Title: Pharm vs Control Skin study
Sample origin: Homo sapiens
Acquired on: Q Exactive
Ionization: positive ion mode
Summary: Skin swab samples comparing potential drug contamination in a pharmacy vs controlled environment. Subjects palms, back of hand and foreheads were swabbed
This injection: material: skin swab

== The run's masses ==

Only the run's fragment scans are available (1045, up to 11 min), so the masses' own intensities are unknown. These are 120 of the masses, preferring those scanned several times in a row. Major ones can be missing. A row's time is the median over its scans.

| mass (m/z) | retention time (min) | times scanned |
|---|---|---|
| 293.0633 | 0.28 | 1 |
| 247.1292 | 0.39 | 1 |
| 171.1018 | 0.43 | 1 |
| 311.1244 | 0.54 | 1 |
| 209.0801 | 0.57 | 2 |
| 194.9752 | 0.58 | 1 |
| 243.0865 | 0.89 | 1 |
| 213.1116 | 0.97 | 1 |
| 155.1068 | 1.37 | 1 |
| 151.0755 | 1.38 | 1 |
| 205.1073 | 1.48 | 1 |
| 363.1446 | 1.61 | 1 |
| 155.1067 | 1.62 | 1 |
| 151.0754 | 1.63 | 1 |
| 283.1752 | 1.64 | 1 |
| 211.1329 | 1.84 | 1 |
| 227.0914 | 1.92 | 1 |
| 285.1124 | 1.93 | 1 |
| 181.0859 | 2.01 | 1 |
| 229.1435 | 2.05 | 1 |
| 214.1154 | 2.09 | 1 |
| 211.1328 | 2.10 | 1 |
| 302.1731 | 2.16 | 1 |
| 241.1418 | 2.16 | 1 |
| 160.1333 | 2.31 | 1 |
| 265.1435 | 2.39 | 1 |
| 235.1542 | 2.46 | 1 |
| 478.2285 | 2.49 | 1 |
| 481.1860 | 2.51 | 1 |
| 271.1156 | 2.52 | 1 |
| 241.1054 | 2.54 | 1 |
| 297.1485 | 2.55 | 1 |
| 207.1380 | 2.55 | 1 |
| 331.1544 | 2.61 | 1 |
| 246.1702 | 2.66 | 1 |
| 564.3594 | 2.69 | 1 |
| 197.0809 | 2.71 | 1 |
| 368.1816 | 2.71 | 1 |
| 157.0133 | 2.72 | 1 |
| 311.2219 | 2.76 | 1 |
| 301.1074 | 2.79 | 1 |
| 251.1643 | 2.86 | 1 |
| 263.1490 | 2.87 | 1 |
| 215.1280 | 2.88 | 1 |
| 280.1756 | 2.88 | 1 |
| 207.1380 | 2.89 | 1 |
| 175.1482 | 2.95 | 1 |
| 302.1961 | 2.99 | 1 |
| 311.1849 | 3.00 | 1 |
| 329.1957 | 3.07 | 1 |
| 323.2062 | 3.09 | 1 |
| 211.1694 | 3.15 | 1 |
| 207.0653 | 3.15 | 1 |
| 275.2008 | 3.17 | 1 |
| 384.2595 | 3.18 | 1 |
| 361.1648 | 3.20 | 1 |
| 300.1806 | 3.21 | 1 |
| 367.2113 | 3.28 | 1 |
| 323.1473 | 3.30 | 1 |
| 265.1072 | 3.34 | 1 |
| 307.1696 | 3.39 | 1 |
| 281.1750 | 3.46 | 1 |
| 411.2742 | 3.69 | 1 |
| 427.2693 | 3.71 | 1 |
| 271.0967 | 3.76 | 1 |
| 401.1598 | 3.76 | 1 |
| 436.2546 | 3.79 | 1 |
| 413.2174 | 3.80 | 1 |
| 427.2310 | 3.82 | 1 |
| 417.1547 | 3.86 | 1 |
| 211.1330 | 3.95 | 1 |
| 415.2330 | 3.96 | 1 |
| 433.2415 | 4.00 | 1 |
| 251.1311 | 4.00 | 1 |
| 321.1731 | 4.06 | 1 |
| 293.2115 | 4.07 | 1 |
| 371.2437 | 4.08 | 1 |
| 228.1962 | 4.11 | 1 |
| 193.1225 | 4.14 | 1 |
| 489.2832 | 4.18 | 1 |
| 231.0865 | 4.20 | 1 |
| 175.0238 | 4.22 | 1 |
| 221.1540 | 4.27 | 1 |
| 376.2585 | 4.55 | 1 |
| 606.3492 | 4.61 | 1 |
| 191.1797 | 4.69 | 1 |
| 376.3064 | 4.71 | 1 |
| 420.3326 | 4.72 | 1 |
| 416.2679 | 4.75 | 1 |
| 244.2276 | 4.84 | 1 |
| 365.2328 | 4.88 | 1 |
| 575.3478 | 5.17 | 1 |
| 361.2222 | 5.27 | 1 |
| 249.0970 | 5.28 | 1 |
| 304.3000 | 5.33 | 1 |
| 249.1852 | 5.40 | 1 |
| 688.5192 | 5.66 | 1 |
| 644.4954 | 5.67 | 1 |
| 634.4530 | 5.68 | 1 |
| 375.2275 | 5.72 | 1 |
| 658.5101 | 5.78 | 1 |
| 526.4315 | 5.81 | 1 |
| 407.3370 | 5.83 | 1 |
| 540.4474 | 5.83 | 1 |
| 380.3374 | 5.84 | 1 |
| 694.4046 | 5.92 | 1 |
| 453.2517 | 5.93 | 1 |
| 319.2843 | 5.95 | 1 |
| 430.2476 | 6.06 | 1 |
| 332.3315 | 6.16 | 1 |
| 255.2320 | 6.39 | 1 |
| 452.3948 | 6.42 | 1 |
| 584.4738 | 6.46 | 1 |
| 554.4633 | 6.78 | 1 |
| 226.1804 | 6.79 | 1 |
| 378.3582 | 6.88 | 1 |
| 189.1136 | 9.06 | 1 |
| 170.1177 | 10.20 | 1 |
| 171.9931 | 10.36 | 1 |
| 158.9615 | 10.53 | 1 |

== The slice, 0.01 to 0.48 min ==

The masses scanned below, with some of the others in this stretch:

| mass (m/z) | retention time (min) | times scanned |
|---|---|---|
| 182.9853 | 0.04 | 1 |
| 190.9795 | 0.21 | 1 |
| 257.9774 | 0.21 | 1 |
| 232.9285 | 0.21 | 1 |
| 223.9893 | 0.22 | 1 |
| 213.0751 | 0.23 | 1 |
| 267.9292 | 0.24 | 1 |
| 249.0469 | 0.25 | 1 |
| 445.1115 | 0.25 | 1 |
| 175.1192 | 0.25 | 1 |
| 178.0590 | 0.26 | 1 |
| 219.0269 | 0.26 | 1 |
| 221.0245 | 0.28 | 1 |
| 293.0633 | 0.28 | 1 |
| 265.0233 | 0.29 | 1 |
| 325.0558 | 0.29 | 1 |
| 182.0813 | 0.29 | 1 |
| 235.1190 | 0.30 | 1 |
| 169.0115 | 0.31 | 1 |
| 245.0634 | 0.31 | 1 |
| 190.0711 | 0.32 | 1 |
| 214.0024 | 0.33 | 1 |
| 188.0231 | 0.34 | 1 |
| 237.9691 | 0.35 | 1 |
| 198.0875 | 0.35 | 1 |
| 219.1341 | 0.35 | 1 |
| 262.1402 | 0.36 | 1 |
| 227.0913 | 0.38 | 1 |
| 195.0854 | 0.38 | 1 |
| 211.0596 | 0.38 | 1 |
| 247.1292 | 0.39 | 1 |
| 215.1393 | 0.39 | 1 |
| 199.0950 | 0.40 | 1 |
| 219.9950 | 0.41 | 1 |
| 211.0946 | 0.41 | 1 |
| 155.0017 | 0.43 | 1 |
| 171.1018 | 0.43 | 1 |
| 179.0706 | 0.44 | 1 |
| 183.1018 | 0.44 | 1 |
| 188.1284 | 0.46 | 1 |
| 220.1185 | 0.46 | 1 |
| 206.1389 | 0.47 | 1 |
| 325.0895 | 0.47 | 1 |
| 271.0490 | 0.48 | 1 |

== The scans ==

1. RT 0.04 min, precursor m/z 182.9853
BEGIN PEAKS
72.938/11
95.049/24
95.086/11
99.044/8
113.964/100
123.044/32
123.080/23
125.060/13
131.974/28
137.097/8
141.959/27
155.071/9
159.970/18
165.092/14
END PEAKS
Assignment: Probably not a sample metabolite as such: iron adduct ion, FeC5H7N2O2+. Estimated probability 0.88.

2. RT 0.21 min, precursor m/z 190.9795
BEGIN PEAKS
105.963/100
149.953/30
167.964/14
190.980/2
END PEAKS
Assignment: Reads as inorganic or metal-containing ion. This scan alone may not settle the call. Estimated probability 0.78.

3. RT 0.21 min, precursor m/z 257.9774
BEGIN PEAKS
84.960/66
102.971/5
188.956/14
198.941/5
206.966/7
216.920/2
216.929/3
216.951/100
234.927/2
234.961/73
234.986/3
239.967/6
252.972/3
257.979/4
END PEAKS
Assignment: Reads as inorganic or metal-containing ion. Estimated probability 0.80.

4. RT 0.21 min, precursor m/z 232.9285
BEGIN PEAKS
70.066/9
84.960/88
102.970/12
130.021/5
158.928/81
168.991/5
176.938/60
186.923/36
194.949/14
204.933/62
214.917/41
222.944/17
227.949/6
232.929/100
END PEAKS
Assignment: Reads as inorganic or metal-containing ion. Estimated probability 0.80.

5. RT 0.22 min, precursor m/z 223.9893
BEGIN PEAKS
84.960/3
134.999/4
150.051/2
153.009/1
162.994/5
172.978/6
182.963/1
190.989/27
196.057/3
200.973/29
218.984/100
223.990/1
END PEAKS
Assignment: Reads as metal adduct ion. Estimated probability 0.58.

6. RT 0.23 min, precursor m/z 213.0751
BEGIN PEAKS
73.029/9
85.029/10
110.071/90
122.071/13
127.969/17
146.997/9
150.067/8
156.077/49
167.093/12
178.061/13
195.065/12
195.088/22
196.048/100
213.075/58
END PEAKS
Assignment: [M+K]+ of C6H14N4O2; best candidate, uncertain: Arginine, NC(N)=NCCCC(N)C(=O)O. Estimated probability 0.65. Class: Carboxylic acids and derivatives. This ion alone may not settle the call.
Fragment ions:
  73.029 C3H5O2+
  85.029 C4H5O2+
  110.071 C5H8N3+
  122.071 C6H8N3+
  156.077 C6H10N3O2+
  195.065 C6H12KN4O+
  196.048 C6H11KN3O2+
  213.075 C6H14KN4O2+ precursor

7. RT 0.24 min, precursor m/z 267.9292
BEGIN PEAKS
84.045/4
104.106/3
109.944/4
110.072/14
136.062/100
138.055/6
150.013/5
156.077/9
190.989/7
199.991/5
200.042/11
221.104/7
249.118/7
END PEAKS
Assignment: Unassigned.

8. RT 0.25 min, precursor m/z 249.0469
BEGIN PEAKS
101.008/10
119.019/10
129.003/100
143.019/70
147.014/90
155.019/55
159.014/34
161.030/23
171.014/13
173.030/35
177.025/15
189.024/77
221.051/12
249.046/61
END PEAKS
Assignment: Neutral losses: CO to 221.051.

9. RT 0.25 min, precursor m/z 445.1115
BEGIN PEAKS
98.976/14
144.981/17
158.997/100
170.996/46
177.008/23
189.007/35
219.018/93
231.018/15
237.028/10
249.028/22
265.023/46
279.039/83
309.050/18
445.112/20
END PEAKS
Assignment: Reads as metal adduct ion. Estimated probability 0.57.

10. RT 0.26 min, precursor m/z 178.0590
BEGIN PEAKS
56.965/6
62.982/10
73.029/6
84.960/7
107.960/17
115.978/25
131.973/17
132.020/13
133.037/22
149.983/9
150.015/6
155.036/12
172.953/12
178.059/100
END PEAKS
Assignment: Composition C6H9N3NaO2+; not identified further. This scan alone may not settle the call.

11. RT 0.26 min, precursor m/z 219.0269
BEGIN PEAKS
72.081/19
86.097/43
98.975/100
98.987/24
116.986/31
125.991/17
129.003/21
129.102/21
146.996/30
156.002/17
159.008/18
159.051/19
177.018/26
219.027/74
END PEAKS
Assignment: Unassigned.

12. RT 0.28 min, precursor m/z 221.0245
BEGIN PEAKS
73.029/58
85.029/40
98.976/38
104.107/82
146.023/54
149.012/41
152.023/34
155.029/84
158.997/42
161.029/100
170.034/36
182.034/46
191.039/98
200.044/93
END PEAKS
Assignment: By mass alone: 85.029 C4H5O2+, 73.029 C3H5O2+.

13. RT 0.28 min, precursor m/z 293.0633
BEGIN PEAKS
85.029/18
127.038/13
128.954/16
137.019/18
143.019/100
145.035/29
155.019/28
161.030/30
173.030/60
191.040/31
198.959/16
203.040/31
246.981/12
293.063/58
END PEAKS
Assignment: By mass alone: 85.029 C4H5O2+.

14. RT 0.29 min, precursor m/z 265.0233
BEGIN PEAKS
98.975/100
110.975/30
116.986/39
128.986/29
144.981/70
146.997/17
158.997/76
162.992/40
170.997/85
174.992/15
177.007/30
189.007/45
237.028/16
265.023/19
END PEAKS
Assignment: Probably not a sample metabolite as such: calcium adduct ion, CaC7H13O8+. Estimated probability 0.97.

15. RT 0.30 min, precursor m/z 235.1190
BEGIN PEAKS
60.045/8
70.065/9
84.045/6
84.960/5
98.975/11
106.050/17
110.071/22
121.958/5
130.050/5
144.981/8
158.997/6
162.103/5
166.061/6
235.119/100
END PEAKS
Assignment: [M+H]+ of C11H14N4O2; best candidate, uncertain: Cyclo(his-pro), O=C1C(Cc2cnc[nH]2)N=C(O)C2CCCN12.

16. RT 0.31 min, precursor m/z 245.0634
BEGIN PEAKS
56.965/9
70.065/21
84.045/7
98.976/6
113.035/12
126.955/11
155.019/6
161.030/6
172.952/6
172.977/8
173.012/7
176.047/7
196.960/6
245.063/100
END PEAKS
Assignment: By mass alone: 113.035 C4H5N2O2+, 84.045 C4H6NO+, 70.065 C4H8N+.

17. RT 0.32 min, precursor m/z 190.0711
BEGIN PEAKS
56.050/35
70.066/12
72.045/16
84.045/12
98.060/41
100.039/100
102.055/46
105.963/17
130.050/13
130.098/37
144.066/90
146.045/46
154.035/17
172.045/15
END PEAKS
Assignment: Likely formula C7H11NO5 ([M+H]+, ion C7H12NO5+). Estimated probability 0.87. Class: Carboxylic acids and derivatives.
Fragment ions:
  56.050 C3H6N+
  70.066 C4H8N+
  72.045 C3H6NO+
  84.045 C4H6NO+
  98.060 C5H8NO+
  100.039 C4H6NO2+
  102.055 C4H8NO2+
  130.050 C5H8NO3+
  144.066 C6H10NO3+
  146.045 C5H8NO4+

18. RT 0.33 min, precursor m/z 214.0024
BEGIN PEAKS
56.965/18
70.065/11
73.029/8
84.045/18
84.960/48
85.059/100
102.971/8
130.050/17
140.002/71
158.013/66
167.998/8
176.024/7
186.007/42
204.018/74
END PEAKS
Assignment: Probably not a sample metabolite as such: calcium adduct ion, CaC6H8NO5+. Estimated probability 0.56.

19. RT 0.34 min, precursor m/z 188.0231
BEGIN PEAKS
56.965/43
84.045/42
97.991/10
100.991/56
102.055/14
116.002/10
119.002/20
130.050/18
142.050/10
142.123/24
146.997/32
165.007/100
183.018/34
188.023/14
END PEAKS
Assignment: Probably not a sample metabolite as such: calcium adduct ion, CaC5H10NO4+. Estimated probability 0.71.

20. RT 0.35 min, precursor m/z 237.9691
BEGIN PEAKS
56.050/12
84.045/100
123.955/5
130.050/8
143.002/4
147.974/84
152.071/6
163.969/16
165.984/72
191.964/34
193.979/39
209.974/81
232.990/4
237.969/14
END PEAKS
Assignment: Reads as inorganic or metal-containing ion. Estimated probability 0.80.

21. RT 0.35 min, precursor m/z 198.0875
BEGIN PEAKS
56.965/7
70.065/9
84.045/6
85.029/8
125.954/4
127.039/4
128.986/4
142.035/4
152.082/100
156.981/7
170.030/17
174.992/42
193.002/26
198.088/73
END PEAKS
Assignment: Likely formula C8H11N3O3 ([M+H]+, ion C8H12N3O3+). This scan alone may not settle the call. Estimated probability 0.89.
Fragment ions:
  70.065 C4H8N+
  84.045 C4H6NO+
  85.029 C4H5O2+
  152.082 C7H10N3O+
  198.088 C8H12N3O3+ precursor
Ranked candidates for C8H11N3O3 [M+H]+:
  0.27 N-Acetylhistidine, CC(=O)NC(Cc1cnc[nH]1)C(=O)O
  0.73 something else

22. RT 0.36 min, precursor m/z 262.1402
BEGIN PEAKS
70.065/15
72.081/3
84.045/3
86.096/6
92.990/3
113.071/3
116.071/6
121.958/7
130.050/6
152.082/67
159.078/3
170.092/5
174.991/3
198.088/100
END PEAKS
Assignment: Tentative formulas, best first: C10H20N3O5+ 0.66. The first would be C10H19N3O5 as [M+H]+. Under C10H20N3O5+: assigned ions: 198.088 C8H12N3O3+, 170.092 C7H12N3O2+, 152.082 C7H10N3O+, 130.050 C5H8NO3+, 116.071 C5H10NO2+, 86.096 C5H12N+, 70.065 C4H8N+.

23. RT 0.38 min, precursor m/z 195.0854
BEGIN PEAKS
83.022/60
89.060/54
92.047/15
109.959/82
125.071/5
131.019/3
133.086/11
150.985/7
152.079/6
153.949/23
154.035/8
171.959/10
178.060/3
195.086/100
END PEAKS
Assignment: Best ion formula, uncertain: C6H12N4NaO2+. Estimated probability 0.82.
Fragment ions:
  89.060 C4H9O2+
  92.047 C4H7NNa+
  125.071 C6H9N2O+
  152.079 C5H11N3NaO+
  195.086 C6H12N4NaO2+ precursor
Ranked candidates for C6H12N4O2 [M+Na]+:
  0.16 NC(=O)NC1CCCN1C(N)=O (in silico)
  0.10 Crotonylidene diurea, CC1CC(NC(N)=O)NC(=O)N1
  0.74 something else

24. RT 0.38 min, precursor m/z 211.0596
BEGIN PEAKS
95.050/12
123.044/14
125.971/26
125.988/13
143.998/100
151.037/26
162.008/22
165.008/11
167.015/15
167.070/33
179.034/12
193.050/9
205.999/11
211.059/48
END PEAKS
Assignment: Neutral losses: CH4O to 179.034, CO2 to 167.070, C2H4O2 to 151.037. By mass alone: 167.070 C9H11O3+, 123.044 C7H7O2+, 95.050 C6H7O+.

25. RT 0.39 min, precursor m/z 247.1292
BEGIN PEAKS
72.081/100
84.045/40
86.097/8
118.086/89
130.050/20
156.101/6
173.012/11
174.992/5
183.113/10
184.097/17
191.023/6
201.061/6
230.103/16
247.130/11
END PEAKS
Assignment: [M+H]+ of C10H18N2O5; best candidate, uncertain: gamma-glutamylvaline, CC(C)C(NC(=O)CCC(N)C(=O)O)C(=O)O. Estimated probability 0.69. Class: Carboxylic acids and derivatives.
Fragment ions:
  72.081 C4H10N+
  84.045 C4H6NO+
  86.097 C5H12N+
  118.086 C5H12NO2+
  130.050 C5H8NO3+
  156.101 C8H14NO2+
  183.113 C9H15N2O2+
  184.097 C9H14NO3+
  230.103 C10H16NO5+
  247.130 C10H19N2O5+ precursor
Ranked candidates for C10H18N2O5 [M+H]+:
  0.69 gamma-glutamylvaline, CC(C)C(NC(=O)CCC(N)C(=O)O)C(=O)O
  0.04 2-amino-5-[[(1S)-1-carboxybutyl]amino]-5-oxopentanoic acid, CCCC(NC(=O)CCC(N)C(=O)O)C(=O)O
  0.27 something else

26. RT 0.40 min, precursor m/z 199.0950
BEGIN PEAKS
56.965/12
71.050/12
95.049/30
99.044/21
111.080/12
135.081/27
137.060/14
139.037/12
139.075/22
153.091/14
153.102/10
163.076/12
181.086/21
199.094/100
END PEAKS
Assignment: Neutral losses: H2O to 181.086. By mass alone: 153.102 C8H13N2O+, 137.060 C8H9O2+, 135.081 C9H11O+, 111.080 C7H11O+, 99.044 C5H7O2+, 95.049 C6H7O+, 71.050 C4H7O+.

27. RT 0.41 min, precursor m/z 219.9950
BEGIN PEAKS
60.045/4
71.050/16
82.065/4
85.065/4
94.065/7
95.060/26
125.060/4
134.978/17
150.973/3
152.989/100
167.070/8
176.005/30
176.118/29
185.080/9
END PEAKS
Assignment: Neutral losses: CO2 to 176.005.

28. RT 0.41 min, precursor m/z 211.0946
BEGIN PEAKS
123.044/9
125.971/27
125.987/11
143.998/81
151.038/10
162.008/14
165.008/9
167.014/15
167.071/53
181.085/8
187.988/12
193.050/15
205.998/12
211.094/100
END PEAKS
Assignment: Best ion formula, uncertain: C9H16NaO4+. This ion alone may not settle the call. Some main peaks are unassigned, so the spectrum may be mixed.

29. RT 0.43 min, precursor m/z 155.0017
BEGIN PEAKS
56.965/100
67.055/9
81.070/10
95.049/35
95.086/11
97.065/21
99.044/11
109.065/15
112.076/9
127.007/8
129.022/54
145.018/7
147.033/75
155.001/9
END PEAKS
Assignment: Probably not a sample metabolite as such: calcium adduct ion, CaC5H7O3+. Estimated probability 0.52.

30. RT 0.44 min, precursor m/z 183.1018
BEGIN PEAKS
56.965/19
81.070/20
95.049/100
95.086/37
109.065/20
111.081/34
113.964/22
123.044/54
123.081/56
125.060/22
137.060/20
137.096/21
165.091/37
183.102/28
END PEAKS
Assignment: Likely formula C10H14O3 ([M+H]+, ion C10H15O3+). This scan alone may not settle the call. Estimated probability 0.79.
Fragment ions:
  81.070 C6H9+
  95.049 C6H7O+
  95.086 C7H11+
  109.065 C7H9O+
  111.081 C7H11O+
  123.044 C7H7O2+
  123.081 C8H11O+
  125.060 C7H9O2+
  137.060 C8H9O2+
  137.096 C9H13O+
  165.091 C10H13O2+
  183.102 C10H15O3+ precursor

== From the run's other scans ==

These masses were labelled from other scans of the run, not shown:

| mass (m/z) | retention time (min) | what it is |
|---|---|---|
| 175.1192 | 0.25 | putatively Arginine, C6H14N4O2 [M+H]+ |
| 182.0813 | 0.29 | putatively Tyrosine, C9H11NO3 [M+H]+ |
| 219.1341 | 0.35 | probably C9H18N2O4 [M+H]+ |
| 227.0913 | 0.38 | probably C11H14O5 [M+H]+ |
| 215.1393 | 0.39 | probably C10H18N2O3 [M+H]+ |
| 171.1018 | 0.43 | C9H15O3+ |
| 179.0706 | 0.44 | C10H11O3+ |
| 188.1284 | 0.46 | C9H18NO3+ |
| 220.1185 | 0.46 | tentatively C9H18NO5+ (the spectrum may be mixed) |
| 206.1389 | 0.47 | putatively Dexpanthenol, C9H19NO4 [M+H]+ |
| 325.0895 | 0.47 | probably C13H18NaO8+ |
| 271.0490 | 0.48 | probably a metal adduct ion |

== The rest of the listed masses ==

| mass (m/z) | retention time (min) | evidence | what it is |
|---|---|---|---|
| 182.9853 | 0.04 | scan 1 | probably an iron adduct ion |
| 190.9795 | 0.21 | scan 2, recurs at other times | probably an inorganic or metal-containing ion (perhaps background, or a peak's tail) |
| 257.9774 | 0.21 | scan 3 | probably an inorganic or metal-containing ion |
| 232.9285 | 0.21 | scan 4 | probably an inorganic or metal-containing ion |
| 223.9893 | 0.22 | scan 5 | probably a metal adduct ion |
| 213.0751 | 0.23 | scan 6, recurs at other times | tentatively Arginine, C6H14N4O2 [M+K]+ (perhaps background, or a peak's tail) |
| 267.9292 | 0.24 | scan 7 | unlabelled |
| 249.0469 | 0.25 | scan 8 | unlabelled |
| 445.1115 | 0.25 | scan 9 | probably a metal adduct ion |
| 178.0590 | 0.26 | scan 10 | probably C6H9N3NaO2+ |
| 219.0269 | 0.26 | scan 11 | unlabelled |
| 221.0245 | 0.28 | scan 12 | unlabelled |
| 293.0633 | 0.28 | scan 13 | unlabelled |
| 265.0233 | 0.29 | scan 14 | probably a calcium adduct ion |
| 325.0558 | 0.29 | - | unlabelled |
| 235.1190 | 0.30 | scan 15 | tentatively Cyclo(his-pro), C11H14N4O2 [M+H]+ |
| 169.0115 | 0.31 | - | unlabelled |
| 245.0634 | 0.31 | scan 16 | unlabelled |
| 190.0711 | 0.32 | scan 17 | probably C7H11NO5 [M+H]+ |
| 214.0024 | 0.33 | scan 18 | probably a calcium adduct ion |
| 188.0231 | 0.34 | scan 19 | probably a calcium adduct ion |
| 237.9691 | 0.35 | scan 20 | probably an inorganic or metal-containing ion |
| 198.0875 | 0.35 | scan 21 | probably C8H11N3O3 [M+H]+ |
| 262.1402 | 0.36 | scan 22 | unlabelled |
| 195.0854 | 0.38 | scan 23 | tentatively C6H12N4NaO2+ |
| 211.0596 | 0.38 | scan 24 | unlabelled |
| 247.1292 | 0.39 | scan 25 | tentatively gamma-glutamylvaline, C10H18N2O5 [M+H]+ |
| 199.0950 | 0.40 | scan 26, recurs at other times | unlabelled (perhaps background, or a peak's tail) |
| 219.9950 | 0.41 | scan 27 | unlabelled |
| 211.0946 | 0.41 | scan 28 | tentatively C9H16NaO4+ (the spectrum may be mixed) |
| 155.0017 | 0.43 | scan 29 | probably a calcium adduct ion |
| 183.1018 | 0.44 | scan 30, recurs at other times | probably C10H14O3 [M+H]+ (perhaps background, or a peak's tail) |